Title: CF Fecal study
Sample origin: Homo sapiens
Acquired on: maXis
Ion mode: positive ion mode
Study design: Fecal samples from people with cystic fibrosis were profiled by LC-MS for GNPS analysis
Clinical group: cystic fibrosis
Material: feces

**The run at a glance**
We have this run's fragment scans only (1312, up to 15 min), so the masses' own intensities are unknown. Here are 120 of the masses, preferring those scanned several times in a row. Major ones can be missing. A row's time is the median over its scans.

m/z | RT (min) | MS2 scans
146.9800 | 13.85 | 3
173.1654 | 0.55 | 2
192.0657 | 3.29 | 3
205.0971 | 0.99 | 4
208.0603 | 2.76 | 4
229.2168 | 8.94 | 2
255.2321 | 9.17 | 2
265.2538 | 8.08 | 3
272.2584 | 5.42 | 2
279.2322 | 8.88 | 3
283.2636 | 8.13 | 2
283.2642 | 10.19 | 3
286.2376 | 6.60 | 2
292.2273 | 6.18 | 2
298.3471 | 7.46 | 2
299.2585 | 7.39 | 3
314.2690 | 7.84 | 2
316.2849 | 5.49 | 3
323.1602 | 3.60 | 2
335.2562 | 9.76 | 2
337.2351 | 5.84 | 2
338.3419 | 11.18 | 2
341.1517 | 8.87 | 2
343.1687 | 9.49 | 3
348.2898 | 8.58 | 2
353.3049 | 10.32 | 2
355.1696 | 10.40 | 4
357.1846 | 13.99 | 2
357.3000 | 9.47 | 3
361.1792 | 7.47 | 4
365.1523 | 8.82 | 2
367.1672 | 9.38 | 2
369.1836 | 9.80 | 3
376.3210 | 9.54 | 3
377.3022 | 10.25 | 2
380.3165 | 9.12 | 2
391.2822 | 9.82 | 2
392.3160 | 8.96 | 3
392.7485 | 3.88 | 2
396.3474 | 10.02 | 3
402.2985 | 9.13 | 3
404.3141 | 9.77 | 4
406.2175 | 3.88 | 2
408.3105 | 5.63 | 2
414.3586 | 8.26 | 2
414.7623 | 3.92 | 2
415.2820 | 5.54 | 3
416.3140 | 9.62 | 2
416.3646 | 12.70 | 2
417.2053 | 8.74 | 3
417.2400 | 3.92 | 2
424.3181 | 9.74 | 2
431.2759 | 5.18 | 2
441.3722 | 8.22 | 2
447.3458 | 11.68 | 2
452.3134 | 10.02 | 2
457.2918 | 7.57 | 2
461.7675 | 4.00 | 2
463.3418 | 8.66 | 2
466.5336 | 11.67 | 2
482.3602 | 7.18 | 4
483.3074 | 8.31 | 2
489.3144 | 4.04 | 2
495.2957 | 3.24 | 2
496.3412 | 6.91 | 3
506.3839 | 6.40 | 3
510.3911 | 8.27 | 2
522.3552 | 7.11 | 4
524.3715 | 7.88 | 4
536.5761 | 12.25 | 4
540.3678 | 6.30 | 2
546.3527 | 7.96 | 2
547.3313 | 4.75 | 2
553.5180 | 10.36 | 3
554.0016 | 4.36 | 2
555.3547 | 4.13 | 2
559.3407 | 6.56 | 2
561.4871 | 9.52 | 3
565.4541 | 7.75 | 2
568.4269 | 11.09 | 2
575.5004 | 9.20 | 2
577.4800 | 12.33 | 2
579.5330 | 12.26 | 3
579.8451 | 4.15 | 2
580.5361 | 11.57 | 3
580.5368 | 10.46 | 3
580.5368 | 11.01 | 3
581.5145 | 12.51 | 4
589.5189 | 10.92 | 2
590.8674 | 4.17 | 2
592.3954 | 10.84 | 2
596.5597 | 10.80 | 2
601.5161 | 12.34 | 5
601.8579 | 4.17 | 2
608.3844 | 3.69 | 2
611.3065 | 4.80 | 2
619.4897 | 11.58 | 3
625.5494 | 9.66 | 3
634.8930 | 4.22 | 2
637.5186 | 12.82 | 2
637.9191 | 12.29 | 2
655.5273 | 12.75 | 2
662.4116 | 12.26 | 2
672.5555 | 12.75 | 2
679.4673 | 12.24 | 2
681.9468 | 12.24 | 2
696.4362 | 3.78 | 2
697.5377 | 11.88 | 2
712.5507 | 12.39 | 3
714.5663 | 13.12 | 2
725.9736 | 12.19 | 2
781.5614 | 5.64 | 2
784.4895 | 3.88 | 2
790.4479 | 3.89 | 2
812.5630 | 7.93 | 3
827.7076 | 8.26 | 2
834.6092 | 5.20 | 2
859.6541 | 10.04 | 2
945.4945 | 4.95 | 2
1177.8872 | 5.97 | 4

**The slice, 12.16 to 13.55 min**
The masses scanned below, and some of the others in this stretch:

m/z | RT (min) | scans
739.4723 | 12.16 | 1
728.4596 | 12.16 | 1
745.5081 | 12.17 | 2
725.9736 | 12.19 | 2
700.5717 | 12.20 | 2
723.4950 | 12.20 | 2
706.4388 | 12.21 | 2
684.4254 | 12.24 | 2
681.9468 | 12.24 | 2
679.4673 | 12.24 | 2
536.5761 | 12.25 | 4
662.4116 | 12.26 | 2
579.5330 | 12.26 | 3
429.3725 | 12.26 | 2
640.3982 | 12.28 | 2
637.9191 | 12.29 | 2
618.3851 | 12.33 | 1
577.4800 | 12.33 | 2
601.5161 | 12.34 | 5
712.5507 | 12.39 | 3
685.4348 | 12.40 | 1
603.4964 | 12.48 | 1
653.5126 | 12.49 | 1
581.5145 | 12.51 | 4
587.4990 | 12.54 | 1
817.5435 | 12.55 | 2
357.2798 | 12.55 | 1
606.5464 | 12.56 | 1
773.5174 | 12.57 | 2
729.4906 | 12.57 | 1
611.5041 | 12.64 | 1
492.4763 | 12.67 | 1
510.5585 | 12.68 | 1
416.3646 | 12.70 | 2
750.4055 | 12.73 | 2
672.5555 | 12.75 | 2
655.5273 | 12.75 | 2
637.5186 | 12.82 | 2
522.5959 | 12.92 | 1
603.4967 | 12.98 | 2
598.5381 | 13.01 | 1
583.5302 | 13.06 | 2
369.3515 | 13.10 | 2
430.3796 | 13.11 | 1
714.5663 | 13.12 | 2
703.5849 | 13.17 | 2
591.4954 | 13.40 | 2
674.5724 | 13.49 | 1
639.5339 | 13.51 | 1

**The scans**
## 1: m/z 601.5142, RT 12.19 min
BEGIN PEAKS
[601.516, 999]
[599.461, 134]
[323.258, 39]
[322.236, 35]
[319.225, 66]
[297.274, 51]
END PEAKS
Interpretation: Best ion formula, uncertain: C37H70NaO4+. Another ion of the same compound would help confirm this.

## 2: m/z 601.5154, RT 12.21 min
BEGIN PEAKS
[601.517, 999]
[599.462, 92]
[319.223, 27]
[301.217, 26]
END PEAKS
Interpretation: The ion is C37H70NaO4+. Another ion of the same compound would help confirm this.

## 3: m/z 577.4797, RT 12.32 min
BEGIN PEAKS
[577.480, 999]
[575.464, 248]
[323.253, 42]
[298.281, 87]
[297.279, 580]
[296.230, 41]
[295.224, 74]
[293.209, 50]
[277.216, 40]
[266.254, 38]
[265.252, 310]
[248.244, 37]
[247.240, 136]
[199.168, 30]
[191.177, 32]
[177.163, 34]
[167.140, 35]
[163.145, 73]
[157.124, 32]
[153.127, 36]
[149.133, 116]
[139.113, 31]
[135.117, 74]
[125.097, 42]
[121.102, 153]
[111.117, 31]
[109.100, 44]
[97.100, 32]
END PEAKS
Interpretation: Best ion formula, uncertain: C34H66NaO5+. This scan alone may not settle the call. Confidence 0.72.
Fragment ions:
  577.480 C34H66NaO5+ (precursor)
  297.279 C19H37O2+
  295.224 C16H32NaO3+
  293.209 C16H30NaO3+
  277.216 C18H29O2+
  265.252 C18H33O+
  199.168 C12H23O2+
  177.163 C13H21+
  167.140 C9H20NaO+
  153.127 C10H17O+
  149.133 C11H17+
  139.113 C9H15O+
  135.117 C10H15+
  125.097 C8H13O+
  121.102 C9H13+
  111.117 C8H15+
  109.100 C8H13+

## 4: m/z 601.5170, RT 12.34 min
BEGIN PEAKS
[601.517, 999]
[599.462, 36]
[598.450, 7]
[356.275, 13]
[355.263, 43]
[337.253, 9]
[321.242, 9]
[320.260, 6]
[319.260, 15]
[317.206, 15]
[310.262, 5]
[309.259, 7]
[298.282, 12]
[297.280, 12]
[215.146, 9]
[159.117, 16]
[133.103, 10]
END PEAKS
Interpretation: The ion is C37H70NaO4+. Another ion of the same compound would help confirm this.

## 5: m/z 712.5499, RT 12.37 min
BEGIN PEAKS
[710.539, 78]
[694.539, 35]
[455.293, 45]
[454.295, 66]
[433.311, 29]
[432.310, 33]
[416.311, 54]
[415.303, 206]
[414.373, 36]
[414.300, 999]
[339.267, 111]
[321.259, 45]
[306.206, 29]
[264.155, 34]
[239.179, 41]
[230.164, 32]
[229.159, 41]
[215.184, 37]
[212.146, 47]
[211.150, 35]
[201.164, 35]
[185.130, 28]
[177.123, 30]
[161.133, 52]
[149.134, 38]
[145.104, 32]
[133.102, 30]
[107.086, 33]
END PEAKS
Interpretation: [M+H]+ of C44H73NO6; a weak lead is CCCCCC=CCC=CCCCCCCCC(=O)OC1CCC2(C)C(CCC3C2CC(O)C2(C)C(C(C)CCC(=O)NCC(=O)O)CCC32)C1 or something close to it. Confidence 0.52. Class: Steroids and steroid derivatives.
Structure candidates for C44H73NO6 [M+H]+, most likely first:
  CCCCCC=CCC=CCCCCCCCC(=O)OC1CCC2(C)C(CCC3C2CC(O)C2(C)C(C(C)CCC(=O)NCC(=O)O)CCC32)C1 34%
  none of these 66%
Fragment ions:
  454.295 C28H40NO4+
  414.300 C26H40NO3+
  339.267 C24H35O+
  321.259 C24H33+
  239.179 C18H23+
  229.159 C16H21O+
  161.133 C12H17+

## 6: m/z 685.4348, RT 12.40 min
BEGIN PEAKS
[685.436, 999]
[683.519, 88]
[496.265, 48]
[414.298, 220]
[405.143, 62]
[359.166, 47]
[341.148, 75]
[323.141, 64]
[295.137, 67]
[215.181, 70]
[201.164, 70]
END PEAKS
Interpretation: Best ion formula, uncertain: C42H63NaO4P+. Another ion of the same compound would help confirm this.

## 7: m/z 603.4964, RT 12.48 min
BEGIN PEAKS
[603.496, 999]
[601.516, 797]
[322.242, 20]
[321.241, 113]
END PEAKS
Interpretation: The ion is C36H68NaO5+. This scan alone may not settle the call.

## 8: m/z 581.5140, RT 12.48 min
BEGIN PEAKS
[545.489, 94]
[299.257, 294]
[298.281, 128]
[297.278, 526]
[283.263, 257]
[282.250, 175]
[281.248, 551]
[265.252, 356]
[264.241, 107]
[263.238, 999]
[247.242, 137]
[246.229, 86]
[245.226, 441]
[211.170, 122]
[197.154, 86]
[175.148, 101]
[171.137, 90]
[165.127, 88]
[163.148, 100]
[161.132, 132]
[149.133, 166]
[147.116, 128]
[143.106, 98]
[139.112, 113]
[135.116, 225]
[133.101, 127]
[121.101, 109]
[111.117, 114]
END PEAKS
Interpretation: [M+H]+ of C36H68O5; a weak lead is 12-(12-hydroxyoctadecanoyloxy)octadec-9-enoic acid, CCCCCCC(O)CCCCCCCCCCC(=O)OC(CC=CCCCCCCCC(=O)O)CCCCCC or something close to it. Confidence 0.51.
Structure candidates for C36H68O5 [M+H]+, most likely first:
  12-(12-hydroxyoctadecanoyloxy)octadec-9-enoic acid, CCCCCCC(O)CCCCCCCCCCC(=O)OC(CC=CCCCCCCCC(=O)O)CCCCCC 35%
  10-[(E)-17-carboxyheptadec-6-en-9-yl]oxyoctadecanoic acid, CCCCCC=CCC(CCCCCCCCC(=O)O)OC(CCCCCCCC)CCCCCCCCC(=O)O 10%
  [(Z,12R)-12-hydroxyoctadec-9-enoyl] 12-hydroxyoctadecanoate, CCCCCCC(O)CC=CCCCCCCCC(=O)OC(=O)CCCCCCCCCCC(O)CCCCCC 7%
  none of these 48%
Fragment ions:
  545.489 C36H65O3+ (loss of 2 H2O)
  299.257 C18H35O3+
  297.278 C19H37O2+
  283.263 C18H35O2+
  281.248 C18H33O2+
  265.252 C18H33O+
  263.238 C18H31O+
  247.242 C18H31+
  245.226 C18H29+
  211.170 C13H23O2+
  197.154 C12H21O2+
  175.148 C13H19+
  171.137 C10H19O2+
  165.127 C11H17O+
  163.148 C12H19+
  161.132 C12H17+
  149.133 C11H17+
  147.116 C11H15+
  143.106 C8H15O2+
  139.112 C9H15O+
  135.116 C10H15+
  133.101 C10H13+
  121.101 C9H13+
  111.117 C8H15+

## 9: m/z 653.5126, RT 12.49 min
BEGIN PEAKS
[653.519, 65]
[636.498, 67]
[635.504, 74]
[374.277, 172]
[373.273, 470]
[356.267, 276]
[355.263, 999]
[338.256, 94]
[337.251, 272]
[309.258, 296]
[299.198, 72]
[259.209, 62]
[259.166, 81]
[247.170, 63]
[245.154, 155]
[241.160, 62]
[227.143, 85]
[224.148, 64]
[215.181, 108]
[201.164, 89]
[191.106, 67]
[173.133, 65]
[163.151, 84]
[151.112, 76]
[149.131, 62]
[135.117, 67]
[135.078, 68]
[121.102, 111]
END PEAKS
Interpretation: C42H69O5+; most likely C42H68O5 as [M+H]+. No structure assigned. Confidence 0.85. Class: Steroids and steroid derivatives.
Structure candidates for C42H68O5 [M+H]+, most likely first:
  CCCCCC=CCC=CCCCCCCCC(=O)OC1CCC2(C)C(CCC3C2CC(=O)C2(C)C(C(C)CCC(=O)O)CCC32)C1 (in silico) 19%
  none of these 81%
Fragment ions:
  653.519 C42H69O5+ (precursor)
  635.504 C42H67O4+ (loss of H2O)
  373.273 C24H37O3+
  355.263 C24H35O2+
  337.251 C24H33O+
  309.258 C23H33+
  247.170 C16H23O2+
  245.154 C16H21O2+
  241.160 C17H21O+
  227.143 C16H19O+
  215.181 C16H23+
  201.164 C15H21+
  191.106 C12H15O2+
  173.133 C13H17+
  151.112 C10H15O+
  135.117 C10H15+
  121.102 C9H13+

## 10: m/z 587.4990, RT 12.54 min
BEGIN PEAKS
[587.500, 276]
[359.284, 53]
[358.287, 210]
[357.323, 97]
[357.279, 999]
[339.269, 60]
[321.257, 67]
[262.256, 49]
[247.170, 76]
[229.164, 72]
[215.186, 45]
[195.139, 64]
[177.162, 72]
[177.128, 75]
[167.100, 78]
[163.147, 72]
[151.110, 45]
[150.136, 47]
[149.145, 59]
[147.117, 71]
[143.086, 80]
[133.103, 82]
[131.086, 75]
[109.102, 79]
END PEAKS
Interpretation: Small ions: 147.117 C11H15+, 143.086 C11H11+, 131.086 C10H11+, 109.102 C8H13+. No confident formula. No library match.

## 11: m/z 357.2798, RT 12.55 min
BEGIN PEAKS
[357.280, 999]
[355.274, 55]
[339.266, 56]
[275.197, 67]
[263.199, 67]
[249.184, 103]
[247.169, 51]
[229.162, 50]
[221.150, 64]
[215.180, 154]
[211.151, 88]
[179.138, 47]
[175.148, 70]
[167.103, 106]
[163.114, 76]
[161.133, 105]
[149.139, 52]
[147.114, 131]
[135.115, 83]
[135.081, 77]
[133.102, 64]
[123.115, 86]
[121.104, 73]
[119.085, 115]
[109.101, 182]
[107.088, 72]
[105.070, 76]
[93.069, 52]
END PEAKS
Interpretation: The ion is C24H37O2+.

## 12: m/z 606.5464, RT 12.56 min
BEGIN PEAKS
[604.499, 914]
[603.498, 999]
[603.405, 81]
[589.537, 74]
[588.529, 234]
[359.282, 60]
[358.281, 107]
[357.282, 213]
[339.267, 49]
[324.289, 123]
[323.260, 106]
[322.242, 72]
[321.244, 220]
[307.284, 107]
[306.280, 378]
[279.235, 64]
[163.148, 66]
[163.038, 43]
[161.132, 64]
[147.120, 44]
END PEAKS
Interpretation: Best ion formula, uncertain: C38H72NO4+. Some main peaks are unassigned, so the spectrum may be mixed.

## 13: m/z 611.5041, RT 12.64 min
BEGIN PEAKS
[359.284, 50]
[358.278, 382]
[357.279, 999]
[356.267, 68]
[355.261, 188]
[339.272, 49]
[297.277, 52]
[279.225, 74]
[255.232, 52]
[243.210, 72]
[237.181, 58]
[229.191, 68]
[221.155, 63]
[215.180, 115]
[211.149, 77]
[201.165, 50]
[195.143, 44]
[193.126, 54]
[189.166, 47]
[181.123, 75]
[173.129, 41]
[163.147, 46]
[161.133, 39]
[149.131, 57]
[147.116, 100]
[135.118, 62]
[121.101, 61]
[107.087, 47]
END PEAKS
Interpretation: Best ion formula, uncertain: C40H67O4+. Confidence 0.54.
Fragment ions:
  357.279 C24H37O2+
  355.261 C24H35O2+
  297.277 C19H37O2+
  255.232 C16H31O2+
  243.210 C18H27+
  221.155 C14H21O2+
  215.180 C16H23+
  211.149 C16H19+
  181.123 C11H17O2+
  163.147 C12H19+
  147.116 C11H15+
  121.101 C9H13+

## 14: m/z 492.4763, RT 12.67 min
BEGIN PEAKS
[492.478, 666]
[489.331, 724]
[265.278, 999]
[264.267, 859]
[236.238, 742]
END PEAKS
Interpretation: Best ion formula, uncertain: C32H62NO2+. This scan alone may not settle the call.

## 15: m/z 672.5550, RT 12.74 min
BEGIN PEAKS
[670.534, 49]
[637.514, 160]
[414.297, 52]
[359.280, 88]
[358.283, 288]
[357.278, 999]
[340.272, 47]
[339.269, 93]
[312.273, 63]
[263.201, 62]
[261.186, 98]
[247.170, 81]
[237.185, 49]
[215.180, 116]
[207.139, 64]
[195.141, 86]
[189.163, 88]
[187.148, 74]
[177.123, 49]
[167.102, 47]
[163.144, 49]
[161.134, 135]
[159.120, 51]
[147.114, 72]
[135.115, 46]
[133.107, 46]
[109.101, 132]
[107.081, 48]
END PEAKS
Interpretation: Best ion formula, uncertain: C42H74NO5+. Confidence 0.66. Class: Steroids and steroid derivatives.
Fragment ions:
  357.278 C24H37O2+
  339.269 C24H35O+
  263.201 C17H27O2+
  261.186 C17H25O2+
  247.170 C16H23O2+
  237.185 C15H25O2+
  215.180 C16H23+
  207.139 C13H19O2+
  189.163 C14H21+
  187.148 C14H19+
  109.101 C8H13+

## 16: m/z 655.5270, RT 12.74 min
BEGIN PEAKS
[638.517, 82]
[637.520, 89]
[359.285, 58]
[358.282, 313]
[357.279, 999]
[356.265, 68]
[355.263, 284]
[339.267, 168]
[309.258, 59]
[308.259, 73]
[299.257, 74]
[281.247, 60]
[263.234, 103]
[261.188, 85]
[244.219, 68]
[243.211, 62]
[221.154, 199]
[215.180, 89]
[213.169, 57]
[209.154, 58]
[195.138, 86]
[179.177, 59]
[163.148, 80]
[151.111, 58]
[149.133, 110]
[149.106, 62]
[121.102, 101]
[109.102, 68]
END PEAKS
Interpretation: [M+H]+ of C42H70O5; a weak lead is CCCCCC=CCC=CCCCCCCCC(=O)OC1CCC2(C)C(CCC3C2CC(O)C2(C)C(C(C)CCC(=O)O)CCC32)C1 or something close to it. Confidence 0.51.
Fragment ions:
  637.520 C42H69O4+ (loss of H2O)
  357.279 C24H37O2+
  355.263 C24H35O2+
  339.267 C24H35O+
  309.258 C23H33+
  299.257 C18H35O3+
  281.247 C18H33O2+
  243.211 C18H27+
  221.154 C14H21O2+
  215.180 C16H23+
  209.154 C13H21O2+
  195.138 C12H19O2+
  163.148 C12H19+
  151.111 C10H15O+
  149.133 C11H17+
  121.102 C9H13+
  109.102 C8H13+

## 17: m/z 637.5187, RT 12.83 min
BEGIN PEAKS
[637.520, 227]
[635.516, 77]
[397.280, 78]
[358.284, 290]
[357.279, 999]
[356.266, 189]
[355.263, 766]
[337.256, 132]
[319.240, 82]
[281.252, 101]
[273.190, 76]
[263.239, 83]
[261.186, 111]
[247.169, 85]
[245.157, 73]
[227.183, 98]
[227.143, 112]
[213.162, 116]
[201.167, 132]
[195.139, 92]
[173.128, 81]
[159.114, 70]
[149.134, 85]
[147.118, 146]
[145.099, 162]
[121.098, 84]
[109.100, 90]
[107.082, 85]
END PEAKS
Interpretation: Comes out with scan 16, and together they fit one molecule, C42H70O5, as [M+H]+ there and [M+H-H2O]+ here. Without that clue: Small ions: 149.134 C11H17+. No confident formula. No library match.

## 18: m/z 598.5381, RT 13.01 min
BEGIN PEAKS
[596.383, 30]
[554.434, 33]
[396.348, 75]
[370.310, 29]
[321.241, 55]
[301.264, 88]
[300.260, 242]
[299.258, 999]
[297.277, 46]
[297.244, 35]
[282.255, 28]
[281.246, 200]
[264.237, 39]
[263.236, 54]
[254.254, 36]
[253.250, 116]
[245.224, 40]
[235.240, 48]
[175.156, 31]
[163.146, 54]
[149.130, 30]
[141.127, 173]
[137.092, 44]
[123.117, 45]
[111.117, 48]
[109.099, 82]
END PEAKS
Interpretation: Best ion formula, uncertain: C36H72NO5+.
Fragment ions:
  396.348 C24H46NO3+
  321.241 C20H33O3+
  299.258 C18H35O3+
  297.277 C19H37O2+
  281.246 C18H33O2+
  263.236 C18H31O+
  141.127 C9H17O+
  123.117 C9H15+
  111.117 C8H15+

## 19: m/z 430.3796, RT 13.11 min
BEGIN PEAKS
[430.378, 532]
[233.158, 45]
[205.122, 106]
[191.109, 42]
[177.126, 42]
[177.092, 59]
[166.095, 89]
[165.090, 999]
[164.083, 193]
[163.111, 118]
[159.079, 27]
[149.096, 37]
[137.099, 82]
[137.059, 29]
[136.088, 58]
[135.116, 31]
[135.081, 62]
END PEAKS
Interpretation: Tentative formulas, best first: C27H48N3O+, score 0.13. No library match.

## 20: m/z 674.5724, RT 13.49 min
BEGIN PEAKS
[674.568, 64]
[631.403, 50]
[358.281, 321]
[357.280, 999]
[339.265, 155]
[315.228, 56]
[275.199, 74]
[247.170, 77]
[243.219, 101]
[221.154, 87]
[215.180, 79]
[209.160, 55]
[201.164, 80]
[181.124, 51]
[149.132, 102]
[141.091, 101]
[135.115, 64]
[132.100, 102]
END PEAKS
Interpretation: C42H76NO5+; most likely C42H72O5 as [M+NH4]+. No structure assigned. Confidence 0.73. Class: Steroids and steroid derivatives.
Structure candidates for C42H72O5 [M+NH4]+, most likely first:
  CCCCCCCCC=CCCCCCCCC(=O)OC1CCC2(C)C(C1)CC(O)C1C2CCC2(C)C(C(C)CCC(=O)O)CCC12 (in silico) 11%
  CCCCCCCCC=CCCCCCCCC(=O)OC1CC2CC(O)CCC2(C)C2CCC3(C)C(C(C)CCC(=O)O)CCC3C12 8%
  none of these 81%
Fragment ions:
  674.568 C42H76NO5+ (precursor)
  357.280 C24H37O2+
  275.199 C18H27O2+
  247.170 C16H23O2+
  221.154 C14H21O2+
  215.180 C16H23+
  201.164 C15H21+
  149.132 C11H17+
  141.091 C8H13O2+

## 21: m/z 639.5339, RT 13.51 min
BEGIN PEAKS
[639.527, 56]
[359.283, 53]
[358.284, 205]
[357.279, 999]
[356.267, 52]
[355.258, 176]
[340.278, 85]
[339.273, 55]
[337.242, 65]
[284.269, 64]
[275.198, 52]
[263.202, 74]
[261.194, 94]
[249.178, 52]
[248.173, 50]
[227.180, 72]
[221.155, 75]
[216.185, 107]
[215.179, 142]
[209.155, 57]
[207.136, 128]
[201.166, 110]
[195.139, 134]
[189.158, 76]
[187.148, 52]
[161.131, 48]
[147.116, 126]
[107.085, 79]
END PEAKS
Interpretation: Best ion formula, uncertain: C42H71O4+. Confidence 0.59.
Fragment ions:
  357.279 C24H37O2+
  263.202 C17H27O2+
  227.180 C17H23+
  221.155 C14H21O2+
  215.179 C16H23+
  209.155 C13H21O2+
  195.139 C12H19O2+
  187.148 C14H19+
  147.116 C11H15+
  107.085 C8H11+

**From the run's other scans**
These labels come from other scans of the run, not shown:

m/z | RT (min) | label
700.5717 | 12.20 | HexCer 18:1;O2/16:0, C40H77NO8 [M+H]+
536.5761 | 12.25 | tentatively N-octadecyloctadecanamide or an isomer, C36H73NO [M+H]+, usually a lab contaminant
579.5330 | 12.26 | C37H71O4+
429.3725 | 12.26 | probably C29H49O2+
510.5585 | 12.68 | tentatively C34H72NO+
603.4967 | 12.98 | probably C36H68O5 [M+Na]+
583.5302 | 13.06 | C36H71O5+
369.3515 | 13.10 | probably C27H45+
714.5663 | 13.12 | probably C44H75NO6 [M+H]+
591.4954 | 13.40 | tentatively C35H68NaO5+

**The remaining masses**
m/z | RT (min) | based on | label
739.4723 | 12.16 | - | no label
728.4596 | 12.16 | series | likely an ethoxylated polymer, in a series 44.026 Da apart in neutral mass
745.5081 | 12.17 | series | likely an ethoxylated polymer, in a series 44.026 Da apart in neutral mass
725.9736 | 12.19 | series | likely an ethoxylated polymer, in a series 44.026 Da apart in neutral mass
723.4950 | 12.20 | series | likely an ethoxylated polymer, in a series 44.026 Da apart in neutral mass
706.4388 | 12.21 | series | likely an ethoxylated polymer, in a series 44.026 Da apart in neutral mass
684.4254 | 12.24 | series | likely an ethoxylated polymer, in a series 44.026 Da apart in neutral mass
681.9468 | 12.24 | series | likely an ethoxylated polymer, in a series 44.026 Da apart in neutral mass
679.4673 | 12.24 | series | likely an ethoxylated polymer, in a series 44.026 Da apart in neutral mass
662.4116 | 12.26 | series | likely an ethoxylated polymer, in a series 44.026 Da apart in neutral mass
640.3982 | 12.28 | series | likely an ethoxylated polymer, in a series 44.026 Da apart in neutral mass
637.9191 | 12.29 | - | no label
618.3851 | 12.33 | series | likely an ethoxylated polymer, in a series 44.026 Da apart in neutral mass
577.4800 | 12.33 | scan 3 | tentatively C34H66NaO5+
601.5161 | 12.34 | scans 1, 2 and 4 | tentatively C37H70NaO4+
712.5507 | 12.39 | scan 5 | tentatively CCCCCC=CCC=CCCCCCCCC(=O)OC1CCC2(C)C(CCC3C2CC(O)C2(C)C(C(C)CCC(=O)NCC(=O)O)CCC32)C1 or an isomer, C44H73NO6 [M+H]+
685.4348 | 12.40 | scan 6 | tentatively C42H63NaO4P+
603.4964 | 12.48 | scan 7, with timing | probably [M+Na]+ of the molecule that gives 581.5145 (C36H68O5)
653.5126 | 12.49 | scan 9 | probably C42H68O5 [M+H]+
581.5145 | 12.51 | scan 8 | tentatively 12-(12-hydroxyoctadecanoyloxy)octadec-9-enoic acid or an isomer, C36H68O5 [M+H]+
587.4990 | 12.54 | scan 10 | no label
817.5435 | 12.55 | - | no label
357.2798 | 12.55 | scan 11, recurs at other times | probably C24H37O2+ (perhaps background, or a peak's tail)
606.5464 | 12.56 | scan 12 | tentatively C38H72NO4+ (the spectrum may be mixed)
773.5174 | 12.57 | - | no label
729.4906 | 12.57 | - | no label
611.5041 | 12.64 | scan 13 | tentatively C40H67O4+
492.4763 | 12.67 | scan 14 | tentatively C32H62NO2+
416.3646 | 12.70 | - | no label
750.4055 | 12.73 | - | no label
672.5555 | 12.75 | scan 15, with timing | probably [M+NH4]+ of the molecule that gives 655.5273 (C42H70O5)
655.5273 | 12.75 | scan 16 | tentatively CCCCCC=CCC=CCCCCCCCC(=O)OC1CCC2(C)C(CCC3C2CC(O)C2(C)C(C(C)CCC(=O)O)CCC32)C1 or an isomer, C42H70O5 [M+H]+
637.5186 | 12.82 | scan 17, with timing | probably [M+H-H2O]+ of the molecule that gives 655.5273 (C42H70O5)
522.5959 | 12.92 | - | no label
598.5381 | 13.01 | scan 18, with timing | probably [M+NH4]+ of the molecule that gives 603.4967 (C36H68O5)
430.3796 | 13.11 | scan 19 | no label
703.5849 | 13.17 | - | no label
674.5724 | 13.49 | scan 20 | probably C42H72O5 [M+NH4]+
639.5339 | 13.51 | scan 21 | tentatively C42H71O4+

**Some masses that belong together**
- At 12.51 min, 2 masses probably come from one molecule, tentatively 12-(12-hydroxyoctadecanoyloxy)octadec-9-enoic acid or an isomer (C36H68O5): 581.5145 [M+H]+ and 603.4964 [M+Na]+.
- At 12.75 min, 3 masses probably come from one molecule, tentatively CCCCCC=CCC=CCCCCCCCC(=O)OC1CCC2(C)C(CCC3C2CC(O)C2(C)C(C(C)CCC(=O)O)CCC32)C1 or an isomer (C42H70O5): 655.5273 [M+H]+, 672.5555 [M+NH4]+ and 637.5186 [M+H-H2O]+.
- At 12.98 min, 2 masses probably come from one molecule, C36H68O5: 603.4967 [M+Na]+ and 598.5381 [M+NH4]+.